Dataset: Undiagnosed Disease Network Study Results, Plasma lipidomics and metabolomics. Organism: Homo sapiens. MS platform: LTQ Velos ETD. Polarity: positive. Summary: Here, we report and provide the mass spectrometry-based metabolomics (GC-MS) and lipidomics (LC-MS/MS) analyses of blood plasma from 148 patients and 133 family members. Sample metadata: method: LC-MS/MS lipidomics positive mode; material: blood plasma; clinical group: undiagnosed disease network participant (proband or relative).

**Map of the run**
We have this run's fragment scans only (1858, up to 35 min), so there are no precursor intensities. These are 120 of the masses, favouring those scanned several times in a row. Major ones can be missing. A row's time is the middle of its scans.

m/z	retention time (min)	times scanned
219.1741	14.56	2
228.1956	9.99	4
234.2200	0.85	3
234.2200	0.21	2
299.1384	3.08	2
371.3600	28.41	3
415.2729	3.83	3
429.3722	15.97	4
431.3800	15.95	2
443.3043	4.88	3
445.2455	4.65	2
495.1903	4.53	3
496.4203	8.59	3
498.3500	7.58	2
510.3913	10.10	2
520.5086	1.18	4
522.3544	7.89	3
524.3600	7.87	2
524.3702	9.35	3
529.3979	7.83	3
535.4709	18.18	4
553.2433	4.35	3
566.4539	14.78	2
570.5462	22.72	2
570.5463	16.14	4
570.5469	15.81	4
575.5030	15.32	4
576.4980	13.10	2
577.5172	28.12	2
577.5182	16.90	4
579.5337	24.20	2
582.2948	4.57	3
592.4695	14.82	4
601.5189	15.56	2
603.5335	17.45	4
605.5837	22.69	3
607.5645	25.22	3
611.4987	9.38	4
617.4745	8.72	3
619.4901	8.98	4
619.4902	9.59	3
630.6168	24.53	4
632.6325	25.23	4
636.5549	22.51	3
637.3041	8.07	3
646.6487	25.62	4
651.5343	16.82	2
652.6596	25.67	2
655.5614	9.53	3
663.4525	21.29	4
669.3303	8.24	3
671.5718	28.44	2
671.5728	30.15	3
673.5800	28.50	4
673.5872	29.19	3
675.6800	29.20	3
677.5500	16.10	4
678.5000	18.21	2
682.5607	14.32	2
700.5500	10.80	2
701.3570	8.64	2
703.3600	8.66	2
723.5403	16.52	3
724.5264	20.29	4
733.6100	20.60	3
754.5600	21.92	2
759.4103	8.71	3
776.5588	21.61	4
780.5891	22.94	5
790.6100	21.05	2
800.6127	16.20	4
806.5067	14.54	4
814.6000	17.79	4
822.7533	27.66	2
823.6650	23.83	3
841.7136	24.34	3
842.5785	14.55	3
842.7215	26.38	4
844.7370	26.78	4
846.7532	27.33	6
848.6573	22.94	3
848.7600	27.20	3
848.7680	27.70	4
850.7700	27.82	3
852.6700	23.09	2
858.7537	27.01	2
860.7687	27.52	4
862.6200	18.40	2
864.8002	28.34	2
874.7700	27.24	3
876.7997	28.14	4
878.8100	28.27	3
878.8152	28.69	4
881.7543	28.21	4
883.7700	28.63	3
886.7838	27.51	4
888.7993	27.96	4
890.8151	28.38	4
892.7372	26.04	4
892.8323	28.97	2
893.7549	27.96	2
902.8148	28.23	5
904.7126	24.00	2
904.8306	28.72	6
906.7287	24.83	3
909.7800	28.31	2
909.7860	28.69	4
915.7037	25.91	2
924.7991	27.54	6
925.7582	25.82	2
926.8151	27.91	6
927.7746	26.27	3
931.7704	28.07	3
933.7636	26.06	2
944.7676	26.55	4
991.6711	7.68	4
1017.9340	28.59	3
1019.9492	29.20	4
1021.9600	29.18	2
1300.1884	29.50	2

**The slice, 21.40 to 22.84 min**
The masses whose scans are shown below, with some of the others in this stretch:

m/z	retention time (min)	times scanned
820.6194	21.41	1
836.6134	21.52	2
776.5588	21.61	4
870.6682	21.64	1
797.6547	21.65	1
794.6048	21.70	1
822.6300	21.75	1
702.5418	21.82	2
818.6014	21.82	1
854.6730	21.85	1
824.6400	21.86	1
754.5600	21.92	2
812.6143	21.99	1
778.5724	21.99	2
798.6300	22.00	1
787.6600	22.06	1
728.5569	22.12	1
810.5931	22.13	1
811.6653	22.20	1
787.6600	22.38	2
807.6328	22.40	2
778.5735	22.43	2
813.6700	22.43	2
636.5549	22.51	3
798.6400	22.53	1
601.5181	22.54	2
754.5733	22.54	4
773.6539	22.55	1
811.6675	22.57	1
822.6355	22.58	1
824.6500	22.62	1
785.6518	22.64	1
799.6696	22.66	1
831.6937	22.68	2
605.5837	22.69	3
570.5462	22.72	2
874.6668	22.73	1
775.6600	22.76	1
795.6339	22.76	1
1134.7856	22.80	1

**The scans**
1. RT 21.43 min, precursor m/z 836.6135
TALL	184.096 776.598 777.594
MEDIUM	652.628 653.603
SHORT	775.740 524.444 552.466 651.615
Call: Ion C48H87NO8P+, likely [M+H]+ of C48H86NO8P; structure open. This scan alone may not settle the call.
Fragment ions:
- 776.598 C46H83NO6P+ loss of C2H4O2
- 184.096 C9H14NO3+

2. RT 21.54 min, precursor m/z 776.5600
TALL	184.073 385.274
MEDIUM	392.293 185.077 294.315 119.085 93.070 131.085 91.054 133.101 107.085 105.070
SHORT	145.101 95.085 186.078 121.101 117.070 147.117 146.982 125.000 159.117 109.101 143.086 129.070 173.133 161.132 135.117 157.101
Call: The ion is C45H79NO7P+.
Fragment ions:
- 392.293 C20H43NO4P+
- 385.274 C25H37O3+
- 294.315 C20H40N+
- 184.073 C5H15NO4P+
- 145.101 C11H13+
- 133.101 C10H13+
- 131.085 C10H11+
- 119.085 C9H11+
- 107.085 C8H11+
- 105.070 C8H9+
- 95.085 C7H11+
- 93.070 C7H9+
- 91.054 C7H7+

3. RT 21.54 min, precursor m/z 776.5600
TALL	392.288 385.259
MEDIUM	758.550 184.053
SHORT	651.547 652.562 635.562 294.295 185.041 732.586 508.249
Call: Tentative composition C45H79NO7P+. This scan alone may not settle the call. Much of the strong signal is not assigned to this ion.

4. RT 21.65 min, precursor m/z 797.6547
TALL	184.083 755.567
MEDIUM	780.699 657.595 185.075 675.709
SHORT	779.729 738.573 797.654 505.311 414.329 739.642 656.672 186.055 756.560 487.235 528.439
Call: Tentative composition C46H90N2O6P+. This scan alone may not settle the call.

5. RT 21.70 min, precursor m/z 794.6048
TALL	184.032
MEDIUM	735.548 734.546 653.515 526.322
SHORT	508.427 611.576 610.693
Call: Ion C46H85NO7P+, likely [M+H]+ of C46H84NO7P; structure open. This scan alone may not settle the call.
Fragment ions:
- 734.546 C43H77NO6P+ loss of C3H8O
- 653.515 C38H72NO5P+•

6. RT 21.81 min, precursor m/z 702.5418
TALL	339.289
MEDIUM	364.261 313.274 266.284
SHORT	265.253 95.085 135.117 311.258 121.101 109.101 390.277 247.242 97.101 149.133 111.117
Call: Ion C39H77NO7P+, likely [M+H]+ of C39H76NO7P; structure open. Class: Glycerophospholipids.
Fragment ions:
- 364.261 C18H39NO4P+
- 339.289 C21H39O3+
- 313.274 C19H37O3+
- 266.284 C18H36N+

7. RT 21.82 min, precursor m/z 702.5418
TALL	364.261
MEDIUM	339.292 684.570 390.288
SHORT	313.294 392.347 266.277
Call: The ion is C39H77NO7P+.
Fragment ions:
- 364.261 C18H39NO4P+
- 339.292 C24H37N+•

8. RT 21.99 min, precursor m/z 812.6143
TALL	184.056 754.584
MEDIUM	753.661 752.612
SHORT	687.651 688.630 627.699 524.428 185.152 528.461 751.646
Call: The ion is C46H87NO8P+. This scan alone may not settle the call.

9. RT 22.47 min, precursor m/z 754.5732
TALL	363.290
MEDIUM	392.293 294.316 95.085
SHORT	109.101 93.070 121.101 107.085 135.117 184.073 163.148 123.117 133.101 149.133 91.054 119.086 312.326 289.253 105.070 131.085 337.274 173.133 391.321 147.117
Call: The ion is C43H81NO7P+.
Fragment ions:
- 392.293 C20H43NO4P+
- 363.290 C23H39O3+
- 294.316 C20H40N+
- 95.085 C7H11+

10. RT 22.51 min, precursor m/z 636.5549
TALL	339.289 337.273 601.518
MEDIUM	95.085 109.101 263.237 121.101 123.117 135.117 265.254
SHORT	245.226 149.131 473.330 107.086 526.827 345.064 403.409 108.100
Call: The fragments point to diacylglycerol: DG 18:1_18:2, C39H70O5, [M+NH4]+.
Fragment ions:
- 601.518 C39H69O4+ loss of H2O + NH3
- 339.289 C21H39O3+
- 337.273 C21H37O3+
- 263.237 C18H31O+
- 245.226 C18H29+
- 149.131 C11H17+
- 135.117 C10H15+
- 123.117 C9H15+
- 121.101 C9H13+
- 109.101 C8H13+
- 95.085 C7H11+

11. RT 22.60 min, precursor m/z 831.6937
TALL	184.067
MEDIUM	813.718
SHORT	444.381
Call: Tentative composition C47H96N2O7P+. This scan alone may not settle the call.

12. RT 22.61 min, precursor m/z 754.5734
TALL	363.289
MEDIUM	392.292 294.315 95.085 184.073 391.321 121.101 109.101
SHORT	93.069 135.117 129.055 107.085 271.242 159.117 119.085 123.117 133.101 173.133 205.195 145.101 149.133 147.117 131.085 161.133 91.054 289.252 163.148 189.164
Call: The ion is C43H81NO7P+.
Fragment ions:
- 392.292 C20H43NO4P+
- 391.321 C25H43O3+
- 363.289 C23H39O3+
- 294.315 C20H40N+
- 184.073 C5H15NO4P+
- 135.117 C10H15+
- 129.055 C6H9O3+
- 121.101 C9H13+
- 109.101 C8H13+
- 95.085 C7H11+
- 93.069 C7H9+

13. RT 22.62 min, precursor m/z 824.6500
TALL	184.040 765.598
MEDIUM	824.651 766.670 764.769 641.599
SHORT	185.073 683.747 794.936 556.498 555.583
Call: The ion is C48H91NO7P+. This scan alone may not settle the call.

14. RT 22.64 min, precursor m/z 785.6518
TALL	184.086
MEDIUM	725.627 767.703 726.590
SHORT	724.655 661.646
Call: Ion C45H90N2O6P+, likely [M+H]+ of C45H89N2O6P; structure open. This scan alone may not settle the call.

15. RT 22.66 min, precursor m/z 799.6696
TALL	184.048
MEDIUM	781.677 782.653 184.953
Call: Tentative composition C46H92N2O6P+. This scan alone may not settle the call.

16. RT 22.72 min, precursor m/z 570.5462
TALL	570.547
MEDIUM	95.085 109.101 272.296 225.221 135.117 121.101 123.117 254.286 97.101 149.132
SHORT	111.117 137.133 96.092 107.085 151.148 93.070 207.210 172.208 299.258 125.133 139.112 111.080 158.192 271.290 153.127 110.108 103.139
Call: Tentative composition C35H72NO4+. This scan alone may not settle the call.
Fragment ions:
- 570.547 C35H72NO4+ precursor
- 299.258 C18H35O3+
- 225.221 C15H29O+
- 207.210 C15H27+
- 153.127 C10H17O+
- 151.148 C11H19+
- 149.132 C11H17+
- 139.112 C9H15O+
- 137.133 C10H17+
- 135.117 C10H15+
- 125.133 C9H17+
- 123.117 C9H15+
- 121.101 C9H13+
- 111.117 C8H15+
- 111.080 C7H11O+
- 109.101 C8H13+
- 107.085 C8H11+
- 97.101 C7H13+
- 95.085 C7H11+
- 93.070 C7H9+

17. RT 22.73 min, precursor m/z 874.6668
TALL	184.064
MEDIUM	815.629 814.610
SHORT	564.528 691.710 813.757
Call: Likely the lipid PC O-44:7 (C52H92NO7P, [M+H]+). This scan alone may not settle the call.
Fragment ions:
- 815.629 C50H88O6P+ loss of C2H5NO
- 814.610 C49H85NO6P+ loss of C3H8O

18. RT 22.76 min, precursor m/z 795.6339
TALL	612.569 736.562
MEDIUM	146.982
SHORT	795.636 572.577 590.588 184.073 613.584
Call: Ion C44H89N2NaO6P+, likely [M+Na]+ of C44H89N2O6P; structure open. Class: Sphingolipids.
Fragment ions:
- 795.636 C44H89N2NaO6P+ precursor
- 736.562 C41H80NNaO6P+ loss of C3H9N
- 146.982 C2H5NaO4P+

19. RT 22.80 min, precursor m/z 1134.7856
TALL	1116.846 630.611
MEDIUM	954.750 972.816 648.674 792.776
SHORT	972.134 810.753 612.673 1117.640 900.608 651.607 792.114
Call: Tentative composition C60H112NO18+.

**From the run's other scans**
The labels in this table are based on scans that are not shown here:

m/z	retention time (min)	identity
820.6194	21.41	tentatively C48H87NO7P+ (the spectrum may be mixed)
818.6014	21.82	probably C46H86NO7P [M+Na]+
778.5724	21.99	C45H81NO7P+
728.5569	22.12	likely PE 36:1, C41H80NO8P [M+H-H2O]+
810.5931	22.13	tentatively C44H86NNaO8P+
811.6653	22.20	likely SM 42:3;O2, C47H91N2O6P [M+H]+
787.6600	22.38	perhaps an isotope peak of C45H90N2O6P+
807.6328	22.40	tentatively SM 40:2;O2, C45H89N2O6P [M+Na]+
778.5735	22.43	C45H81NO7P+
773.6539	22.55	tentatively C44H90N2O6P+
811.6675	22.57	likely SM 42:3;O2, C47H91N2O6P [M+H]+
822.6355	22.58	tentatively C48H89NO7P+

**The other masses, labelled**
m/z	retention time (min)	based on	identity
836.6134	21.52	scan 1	probably C48H86NO8P [M+H]+
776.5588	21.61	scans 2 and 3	C45H79NO7P+
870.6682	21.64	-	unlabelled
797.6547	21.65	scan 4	tentatively C46H90N2O6P+
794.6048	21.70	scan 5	probably C46H84NO7P [M+H]+
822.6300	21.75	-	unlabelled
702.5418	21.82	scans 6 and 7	probably C39H76NO7P [M+H]+
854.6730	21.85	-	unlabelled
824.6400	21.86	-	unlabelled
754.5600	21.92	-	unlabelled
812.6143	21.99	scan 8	probably C46H87NO8P+
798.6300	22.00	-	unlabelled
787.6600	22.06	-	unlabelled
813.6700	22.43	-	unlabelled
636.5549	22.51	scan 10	DG 18:1_18:2, C39H70O5 [M+NH4]+
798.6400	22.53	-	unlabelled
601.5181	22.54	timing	probably [M+H-H2O]+ of the molecule that gives 636.5549 (DG 18:1_18:2)
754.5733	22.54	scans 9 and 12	C43H81NO7P+
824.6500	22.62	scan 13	probably C48H91NO7P+
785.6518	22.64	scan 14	probably C45H89N2O6P [M+H]+
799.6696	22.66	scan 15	tentatively C46H92N2O6P+
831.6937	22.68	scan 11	tentatively C47H96N2O7P+
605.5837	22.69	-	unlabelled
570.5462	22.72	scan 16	tentatively C35H72NO4+
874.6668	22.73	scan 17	likely PC O-44:7, C52H92NO7P [M+H]+
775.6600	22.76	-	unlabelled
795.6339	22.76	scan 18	probably C44H89N2O6P [M+Na]+
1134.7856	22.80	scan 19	tentatively C60H112NO18+

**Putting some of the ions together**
- At 22.51 min, 2 masses probably come from one molecule, DG 18:1_18:2 (C39H70O5): 636.5549 [M+NH4]+ and 601.5181 [M+H-H2O]+.